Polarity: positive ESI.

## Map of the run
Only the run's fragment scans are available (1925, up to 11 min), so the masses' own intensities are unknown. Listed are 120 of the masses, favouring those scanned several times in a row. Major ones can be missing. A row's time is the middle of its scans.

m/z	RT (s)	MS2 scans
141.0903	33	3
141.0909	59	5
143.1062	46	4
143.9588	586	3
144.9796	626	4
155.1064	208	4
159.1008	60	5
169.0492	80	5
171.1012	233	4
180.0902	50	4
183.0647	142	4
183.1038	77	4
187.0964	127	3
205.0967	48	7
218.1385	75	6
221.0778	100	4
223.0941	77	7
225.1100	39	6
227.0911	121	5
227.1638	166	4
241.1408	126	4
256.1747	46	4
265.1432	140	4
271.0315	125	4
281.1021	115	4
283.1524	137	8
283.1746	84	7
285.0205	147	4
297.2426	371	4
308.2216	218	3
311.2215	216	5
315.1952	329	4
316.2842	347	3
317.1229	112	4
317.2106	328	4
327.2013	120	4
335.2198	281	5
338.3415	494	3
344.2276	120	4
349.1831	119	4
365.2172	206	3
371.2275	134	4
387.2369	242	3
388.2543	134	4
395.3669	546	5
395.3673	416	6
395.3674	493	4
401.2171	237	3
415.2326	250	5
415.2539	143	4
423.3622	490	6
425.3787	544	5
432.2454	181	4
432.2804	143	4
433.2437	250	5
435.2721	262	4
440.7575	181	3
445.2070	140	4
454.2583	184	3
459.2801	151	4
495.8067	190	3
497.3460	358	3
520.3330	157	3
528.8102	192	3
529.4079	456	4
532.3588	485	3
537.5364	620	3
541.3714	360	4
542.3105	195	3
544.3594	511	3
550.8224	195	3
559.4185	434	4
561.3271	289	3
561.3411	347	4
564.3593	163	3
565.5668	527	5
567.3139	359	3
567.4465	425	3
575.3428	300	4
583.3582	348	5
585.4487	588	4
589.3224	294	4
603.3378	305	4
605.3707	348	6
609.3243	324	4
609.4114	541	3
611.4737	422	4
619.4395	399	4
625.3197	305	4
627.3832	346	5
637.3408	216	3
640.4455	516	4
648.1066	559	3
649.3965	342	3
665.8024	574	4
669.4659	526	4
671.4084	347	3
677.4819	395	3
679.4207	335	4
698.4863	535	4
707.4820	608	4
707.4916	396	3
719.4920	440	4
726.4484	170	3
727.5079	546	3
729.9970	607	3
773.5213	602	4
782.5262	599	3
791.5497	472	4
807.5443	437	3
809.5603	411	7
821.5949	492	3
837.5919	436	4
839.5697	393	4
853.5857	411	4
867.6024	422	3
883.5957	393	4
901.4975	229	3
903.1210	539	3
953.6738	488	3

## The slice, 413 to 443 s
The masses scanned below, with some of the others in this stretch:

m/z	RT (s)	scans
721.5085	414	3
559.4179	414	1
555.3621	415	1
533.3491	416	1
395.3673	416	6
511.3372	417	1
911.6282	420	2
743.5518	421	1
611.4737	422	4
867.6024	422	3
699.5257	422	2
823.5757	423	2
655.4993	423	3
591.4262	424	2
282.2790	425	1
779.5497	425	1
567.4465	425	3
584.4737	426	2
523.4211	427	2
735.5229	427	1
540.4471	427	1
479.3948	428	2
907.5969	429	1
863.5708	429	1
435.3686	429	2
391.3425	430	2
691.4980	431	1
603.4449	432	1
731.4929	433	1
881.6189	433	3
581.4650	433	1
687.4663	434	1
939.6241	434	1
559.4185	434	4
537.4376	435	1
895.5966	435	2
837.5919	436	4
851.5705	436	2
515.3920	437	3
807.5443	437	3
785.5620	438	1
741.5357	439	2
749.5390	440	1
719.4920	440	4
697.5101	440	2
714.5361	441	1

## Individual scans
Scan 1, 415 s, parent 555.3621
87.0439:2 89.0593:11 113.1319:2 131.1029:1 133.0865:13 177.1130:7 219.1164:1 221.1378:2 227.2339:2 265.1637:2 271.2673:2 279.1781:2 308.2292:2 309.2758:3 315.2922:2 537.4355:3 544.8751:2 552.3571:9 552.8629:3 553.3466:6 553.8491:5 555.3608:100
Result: Low-mass fragments fit 113.1319 C8H17+, 89.0593 C4H9O2+, 87.0439 C4H7O2+. Often a marker: 89.0593 (polyethylene glycol unit); isomers are possible.

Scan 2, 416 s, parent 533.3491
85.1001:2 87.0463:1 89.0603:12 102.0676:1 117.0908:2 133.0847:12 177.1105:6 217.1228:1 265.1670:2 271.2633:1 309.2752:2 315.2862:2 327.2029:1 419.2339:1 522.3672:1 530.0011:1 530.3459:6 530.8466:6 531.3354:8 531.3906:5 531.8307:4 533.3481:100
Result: Low-mass fragments fit 117.0908 C6H13O2+.

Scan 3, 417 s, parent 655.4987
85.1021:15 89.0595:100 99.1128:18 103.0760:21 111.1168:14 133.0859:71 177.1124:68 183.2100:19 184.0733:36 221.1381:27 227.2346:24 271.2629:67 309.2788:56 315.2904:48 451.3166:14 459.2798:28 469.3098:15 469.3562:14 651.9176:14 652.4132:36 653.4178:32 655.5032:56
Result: Low-mass fragments fit 133.0859 C6H13O3+, 111.1168 C8H15+, 89.0595 C4H9O2+. Often a marker: 133.0859 (polyethylene glycol unit), 89.0595 (polyethylene glycol unit); isomers are possible.

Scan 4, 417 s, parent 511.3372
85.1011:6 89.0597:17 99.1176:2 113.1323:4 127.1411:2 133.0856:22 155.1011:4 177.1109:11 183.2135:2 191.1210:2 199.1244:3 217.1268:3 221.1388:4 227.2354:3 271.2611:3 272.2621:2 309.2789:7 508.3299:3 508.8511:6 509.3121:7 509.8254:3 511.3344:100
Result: Low-mass fragments fit 133.0856 C6H13O3+, 113.1323 C8H17+, 89.0597 C4H9O2+, 85.1011 C6H13+. Often a marker: 133.0856 (polyethylene glycol unit), 89.0597 (polyethylene glycol unit); isomers are possible. Candidate ion formulas, none certain: C27H47N2O7+, score 0.26.

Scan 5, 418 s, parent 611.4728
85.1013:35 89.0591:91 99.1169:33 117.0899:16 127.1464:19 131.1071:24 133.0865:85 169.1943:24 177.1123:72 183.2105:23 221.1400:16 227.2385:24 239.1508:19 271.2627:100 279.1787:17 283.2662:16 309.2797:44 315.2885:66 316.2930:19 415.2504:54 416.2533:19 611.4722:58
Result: Ion C32H67O10+, likely [M+H]+ of C32H66O10; structure open. Estimated probability 0.86.
Annotated peaks: 611.4722 = precursor; 315.2885 = C19H39O3+; 279.1787 = C13H27O6+; 271.2627 = C17H35O2+; 183.2105 = C13H27+; 177.1123 = C8H17O4+; 169.1943 = C12H25+; 133.0865 = C6H13O3+; 131.1071 = C7H15O2+; 117.0899 = C6H13O2+; 99.1169 = C7H15+; 89.0591 = C4H9O2+; 85.1013 = C6H13+
Structure candidates for C32H66O10 [M+H]+, most likely first: CCCCCCCCCCCCCCOCCOCCOCCOCCOCCOCCOCCOCCOCCO, p=21%; not listed, p=79%

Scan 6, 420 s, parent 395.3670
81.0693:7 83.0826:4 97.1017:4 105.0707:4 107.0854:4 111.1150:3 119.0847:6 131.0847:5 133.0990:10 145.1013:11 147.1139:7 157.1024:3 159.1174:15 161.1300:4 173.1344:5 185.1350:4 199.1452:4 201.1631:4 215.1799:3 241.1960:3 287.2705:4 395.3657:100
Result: Best ion formula, uncertain: C29H47+. This scan alone may not settle the call.

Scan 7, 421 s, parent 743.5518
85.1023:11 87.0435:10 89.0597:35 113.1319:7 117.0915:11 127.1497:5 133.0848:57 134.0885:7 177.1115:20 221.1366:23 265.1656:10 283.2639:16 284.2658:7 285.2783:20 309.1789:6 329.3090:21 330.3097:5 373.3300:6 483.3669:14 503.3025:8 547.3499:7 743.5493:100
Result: Ion C38H79O13+, likely [M+H]+ of C38H78O13; structure open. Estimated probability 0.77.
Annotated peaks: 743.5493 = precursor; 503.3025 = C22H47O12+; 373.3300 = C22H45O4+; 285.2783 = C18H37O2+; 177.1115 = C8H17O4+; 133.0848 = C6H13O3+; 117.0915 = C6H13O2+; 113.1319 = C8H17+; 89.0597 = C4H9O2+; 87.0435 = C4H7O2+
Structure candidates for C38H78O13 [M+H]+, most likely first: CCCCCCCCCCCCCCOCCOCCOCCOCCOCCOCCOCCOCCOCCOCCOCCOCCO, p=46%; not listed, p=54%

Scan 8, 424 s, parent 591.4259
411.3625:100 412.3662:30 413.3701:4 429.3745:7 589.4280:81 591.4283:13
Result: Ion C35H59O7+, likely [M+H]+ of C35H58O7; structure open.

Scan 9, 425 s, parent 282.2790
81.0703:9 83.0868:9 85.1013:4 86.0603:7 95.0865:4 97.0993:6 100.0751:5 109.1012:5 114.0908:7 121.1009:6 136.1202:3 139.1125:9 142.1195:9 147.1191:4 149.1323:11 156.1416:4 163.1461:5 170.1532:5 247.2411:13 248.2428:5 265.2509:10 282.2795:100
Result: Likely the lipid FA 18:1 amide (C18H35NO, [M+H]+).

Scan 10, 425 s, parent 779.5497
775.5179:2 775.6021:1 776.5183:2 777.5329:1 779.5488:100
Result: Best ion formula, uncertain: C39H80NaO13+. Another ion of the same compound would help confirm this.

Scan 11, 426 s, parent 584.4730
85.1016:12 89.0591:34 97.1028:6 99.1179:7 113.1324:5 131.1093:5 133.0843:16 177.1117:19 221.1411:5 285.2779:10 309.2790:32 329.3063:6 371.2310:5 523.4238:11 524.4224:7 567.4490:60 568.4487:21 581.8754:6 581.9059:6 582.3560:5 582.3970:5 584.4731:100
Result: Best ion formula, uncertain: C30H66NO9+. This scan alone may not settle the call.

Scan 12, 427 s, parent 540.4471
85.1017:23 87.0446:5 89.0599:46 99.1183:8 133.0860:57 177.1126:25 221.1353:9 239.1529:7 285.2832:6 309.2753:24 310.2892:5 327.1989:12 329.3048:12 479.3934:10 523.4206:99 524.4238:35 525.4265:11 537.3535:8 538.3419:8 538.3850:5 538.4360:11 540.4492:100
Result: Precursor loses NH3 to 523.4206. Low-mass fragments fit 133.0860 C6H13O3+, 89.0599 C4H9O2+. Often a marker: 133.0860 (polyethylene glycol unit), 89.0599 (polyethylene glycol unit); isomers are possible.

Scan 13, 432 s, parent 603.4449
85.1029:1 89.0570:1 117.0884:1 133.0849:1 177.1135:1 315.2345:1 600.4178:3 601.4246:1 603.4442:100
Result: Best ion formula, uncertain: C31H64NaO9+. Another ion of the same compound would help confirm this.

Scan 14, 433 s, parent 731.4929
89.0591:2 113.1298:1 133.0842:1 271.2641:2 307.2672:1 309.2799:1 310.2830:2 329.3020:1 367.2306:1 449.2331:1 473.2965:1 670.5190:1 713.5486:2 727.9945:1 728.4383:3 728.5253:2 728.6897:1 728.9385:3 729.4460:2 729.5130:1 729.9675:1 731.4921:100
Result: Low-mass fragments fit 89.0591 C4H9O2+. Often a marker: 89.0591 (polyethylene glycol unit); isomers are possible.

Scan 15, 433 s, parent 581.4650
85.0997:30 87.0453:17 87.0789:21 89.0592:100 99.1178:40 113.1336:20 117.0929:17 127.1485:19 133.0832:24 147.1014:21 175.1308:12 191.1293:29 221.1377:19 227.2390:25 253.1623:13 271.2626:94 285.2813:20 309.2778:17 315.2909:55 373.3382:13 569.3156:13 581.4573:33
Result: Best ion formula, uncertain: C31H65O9+. This scan alone may not settle the call.

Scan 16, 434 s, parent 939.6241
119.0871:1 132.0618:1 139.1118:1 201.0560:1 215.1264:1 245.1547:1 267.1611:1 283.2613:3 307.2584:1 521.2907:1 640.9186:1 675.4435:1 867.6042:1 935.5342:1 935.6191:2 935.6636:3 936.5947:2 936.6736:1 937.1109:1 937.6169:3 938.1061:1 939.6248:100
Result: Best ion formula, uncertain: C46H92NaO17+. This scan alone may not settle the call.

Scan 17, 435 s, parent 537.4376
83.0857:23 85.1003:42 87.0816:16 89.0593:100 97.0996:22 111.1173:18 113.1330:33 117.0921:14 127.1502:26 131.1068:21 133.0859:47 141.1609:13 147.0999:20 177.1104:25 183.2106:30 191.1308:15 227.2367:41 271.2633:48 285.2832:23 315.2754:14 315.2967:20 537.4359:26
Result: Best ion formula, uncertain: C29H61O8+. Another ion of the same compound would help confirm this. Estimated probability 0.63.
Annotated peaks: 537.4359 = precursor; 271.2633 = C17H35O2+; 227.2367 = C15H31O+; 183.2106 = C13H27+; 131.1068 = C7H15O2+; 113.1330 = C8H17+; 111.1173 = C8H15+; 85.1003 = C6H13+; 83.0857 = C6H11+

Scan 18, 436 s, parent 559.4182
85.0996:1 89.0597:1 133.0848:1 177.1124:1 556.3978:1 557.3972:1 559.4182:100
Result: Ion C29H60NaO8+, likely [M+Na]+ of C29H60O8; structure open. This scan alone may not settle the call. Estimated probability 0.71.
Structure candidates for C29H60O8 [M+Na]+, most likely first: CCCCCCCCCCCCCCCOCCOCCOCCOCCOCCOCCOCCO, p=8%; CCCCCCCCCCCCOCCOCCOCCOCCOCCCCCOCCOCCO, p=6%; not listed, p=86%

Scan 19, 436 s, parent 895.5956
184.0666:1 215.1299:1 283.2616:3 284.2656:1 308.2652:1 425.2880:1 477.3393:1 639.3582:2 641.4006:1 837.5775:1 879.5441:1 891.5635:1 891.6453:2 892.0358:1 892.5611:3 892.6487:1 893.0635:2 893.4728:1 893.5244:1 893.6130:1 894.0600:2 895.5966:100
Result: Best ion formula, uncertain: C44H88NaO16+. Another ion of the same compound would help confirm this.

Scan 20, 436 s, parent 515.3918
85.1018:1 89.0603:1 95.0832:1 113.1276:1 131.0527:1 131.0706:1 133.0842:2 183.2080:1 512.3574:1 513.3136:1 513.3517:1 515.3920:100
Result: Best ion formula, uncertain: C27H56NaO7+. This scan alone may not settle the call.

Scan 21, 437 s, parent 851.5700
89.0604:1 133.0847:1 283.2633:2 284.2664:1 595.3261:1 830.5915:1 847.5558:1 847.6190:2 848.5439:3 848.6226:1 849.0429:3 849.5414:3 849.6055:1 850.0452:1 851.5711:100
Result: Best ion formula, uncertain: C42H84NaO15+. Another ion of the same compound would help confirm this.

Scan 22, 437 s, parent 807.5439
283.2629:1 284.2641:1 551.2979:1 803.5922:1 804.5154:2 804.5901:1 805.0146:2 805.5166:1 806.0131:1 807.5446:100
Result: Best ion formula, uncertain: C40H80NaO14+. Another ion of the same compound would help confirm this.

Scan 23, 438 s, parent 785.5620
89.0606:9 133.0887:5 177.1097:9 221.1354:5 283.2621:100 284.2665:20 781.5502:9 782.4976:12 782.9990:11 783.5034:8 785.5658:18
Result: Best ion formula, uncertain: C40H81O14+. Another ion of the same compound would help confirm this. Estimated probability 0.68.
Annotated peaks: 785.5658 = precursor; 283.2621 = C18H35O2+

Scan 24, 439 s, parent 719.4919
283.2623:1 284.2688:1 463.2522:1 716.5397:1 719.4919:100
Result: Best ion formula, uncertain: C36H72NaO12+. This scan alone may not settle the call. Estimated probability 0.81.
Annotated peaks: 719.4919 = precursor; 463.2522 = C20H40NaO10+; 283.2623 = C18H35O2+
Structure candidates for C36H72O12 [M+Na]+, most likely first: CCCCCCCCCCCCCCCC(=O)OCCOCCOCCOCCOCCOCCOCCOCCOCCOCCO, p=26%; not listed, p=74%

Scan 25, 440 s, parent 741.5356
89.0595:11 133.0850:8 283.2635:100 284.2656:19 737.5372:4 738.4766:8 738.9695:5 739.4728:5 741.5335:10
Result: [M+H]+ of C38H76O13; a weak lead is CCCCCCCCCCCCCCCC(=O)OCCOCCOCCOCCOCCOCCOCCOCCOCCOCCOCCO or something close to it. Estimated probability 0.65.
Annotated peaks: 741.5335 = precursor; 283.2635 = C18H35O2+; 133.0850 = C6H13O3+; 89.0595 = C4H9O2+

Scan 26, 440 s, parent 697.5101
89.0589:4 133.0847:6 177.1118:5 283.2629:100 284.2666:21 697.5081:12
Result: Best ion formula, uncertain: C36H73O12+. Another ion of the same compound would help confirm this. Estimated probability 0.79.
Annotated peaks: 697.5081 = precursor; 283.2629 = C18H35O2+; 177.1118 = C8H17O4+; 133.0847 = C6H13O3+; 89.0589 = C4H9O2+

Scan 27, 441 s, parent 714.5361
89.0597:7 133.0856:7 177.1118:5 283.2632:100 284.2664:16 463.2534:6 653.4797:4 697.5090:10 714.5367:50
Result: Likely CCCCCCCCCCCCCCCC(=O)OCCOCCOCCOCCOCCOCCOCCOCCOCCOCCO or a close isomer (C36H72O12, [M+NH4]+). Estimated probability 0.71. Likely class: Fatty Acyls.
Annotated peaks: 714.5367 = precursor; 697.5090 = C36H73O12+ (NH3 lost); 653.4797 = C34H69O11+ (C2H7NO lost); 283.2632 = C18H35O2+; 177.1118 = C8H17O4+; 133.0856 = C6H13O3+; 89.0597 = C4H9O2+

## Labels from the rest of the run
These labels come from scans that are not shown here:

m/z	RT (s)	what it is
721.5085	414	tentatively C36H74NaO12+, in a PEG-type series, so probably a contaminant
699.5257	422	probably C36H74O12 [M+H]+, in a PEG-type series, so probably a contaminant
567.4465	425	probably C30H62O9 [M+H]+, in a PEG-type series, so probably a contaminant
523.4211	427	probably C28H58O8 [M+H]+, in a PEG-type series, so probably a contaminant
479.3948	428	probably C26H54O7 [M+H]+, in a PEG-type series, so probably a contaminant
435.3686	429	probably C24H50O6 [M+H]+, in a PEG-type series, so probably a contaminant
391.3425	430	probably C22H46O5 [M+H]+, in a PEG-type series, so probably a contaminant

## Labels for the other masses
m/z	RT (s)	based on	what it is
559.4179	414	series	likely an ethoxylated polymer, in a series with steps of C2H4O
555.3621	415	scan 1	unassigned
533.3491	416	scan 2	unassigned
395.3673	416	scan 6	tentatively C29H47+
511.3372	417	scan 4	unassigned
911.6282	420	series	likely an ethoxylated polymer, in a series with steps of C2H4O
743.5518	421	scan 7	probably C38H78O13 [M+H]+, in a PEG-type series, so probably a contaminant
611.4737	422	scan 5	probably C32H66O10 [M+H]+, in a PEG-type series, so probably a contaminant
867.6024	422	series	likely an ethoxylated polymer, in a series with steps of C2H4O
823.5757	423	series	likely an ethoxylated polymer, in a series with steps of C2H4O
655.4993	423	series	likely an ethoxylated polymer, in a series with steps of C2H4O
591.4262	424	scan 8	probably C35H58O7 [M+H]+
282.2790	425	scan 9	likely FA 18:1 amide, C18H35NO [M+H]+, usually a lab contaminant
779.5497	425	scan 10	tentatively C39H80NaO13+, in a PEG-type series, so probably a contaminant
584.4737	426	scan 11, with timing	probably [M+NH4]+ of the molecule that gives 567.4465 (C30H62O9), in a PEG-type series, so probably a contaminant
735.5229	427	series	likely an ethoxylated polymer, in a series with steps of C2H4O
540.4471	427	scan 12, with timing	probably [M+NH4]+ of the molecule that gives 523.4211 (C28H58O8), in a PEG-type series, so probably a contaminant
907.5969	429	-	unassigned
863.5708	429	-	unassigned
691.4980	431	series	likely an ethoxylated polymer, in a series with steps of C2H4O
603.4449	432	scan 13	tentatively C31H64NaO9+, in a PEG-type series, so probably a contaminant
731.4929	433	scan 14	unassigned
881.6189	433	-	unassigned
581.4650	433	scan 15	tentatively C31H65O9+
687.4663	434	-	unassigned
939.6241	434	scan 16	tentatively C46H92NaO17+
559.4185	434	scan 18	probably C29H60O8 [M+Na]+, in a PEG-type series, so probably a contaminant
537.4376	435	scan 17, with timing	probably [M+H]+ of the molecule that gives 559.4185 (C29H60O8), in a PEG-type series, so probably a contaminant
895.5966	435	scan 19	tentatively C44H88NaO16+
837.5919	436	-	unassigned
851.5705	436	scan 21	tentatively C42H84NaO15+
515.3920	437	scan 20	tentatively C27H56NaO7+, in a PEG-type series, so probably a contaminant
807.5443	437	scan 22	tentatively C40H80NaO14+
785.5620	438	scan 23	tentatively C40H81O14+
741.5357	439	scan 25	tentatively CCCCCCCCCCCCCCCC(=O)OCCOCCOCCOCCOCCOCCOCCOCCOCCOCCOCCO or an isomer, C38H76O13 [M+H]+, usually a lab contaminant
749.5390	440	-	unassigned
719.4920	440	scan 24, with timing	probably [M+Na]+ of the molecule that gives 714.5361 (C36H72O12), usually a lab contaminant
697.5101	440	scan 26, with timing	probably [M+H]+ of the molecule that gives 714.5361 (C36H72O12), usually a lab contaminant
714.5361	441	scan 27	likely CCCCCCCCCCCCCCCC(=O)OCCOCCOCCOCCOCCOCCOCCOCCOCCOCCO or an isomer, C36H72O12 [M+NH4]+, usually a lab contaminant

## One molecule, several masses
- At 425 s, 2 masses probably come from one molecule, C30H62O9, in a PEG-type series, so probably a contaminant: 567.4465 [M+H]+ and 584.4737 [M+NH4]+.
- At 427 s, 2 masses probably come from one molecule, C28H58O8, in a PEG-type series, so probably a contaminant: 523.4211 [M+H]+ and 540.4471 [M+NH4]+.
- At 434 s, 2 masses probably come from one molecule, C29H60O8, in a PEG-type series, so probably a contaminant: 559.4185 [M+Na]+ and 537.4376 [M+H]+.
- At 441 s, 3 masses probably come from one molecule, likely CCCCCCCCCCCCCCCC(=O)OCCOCCOCCOCCOCCOCCOCCOCCOCCOCCO or an isomer (C36H72O12), usually a lab contaminant: 714.5361 [M+NH4]+, 697.5101 [M+H]+ and 719.4920 [M+Na]+.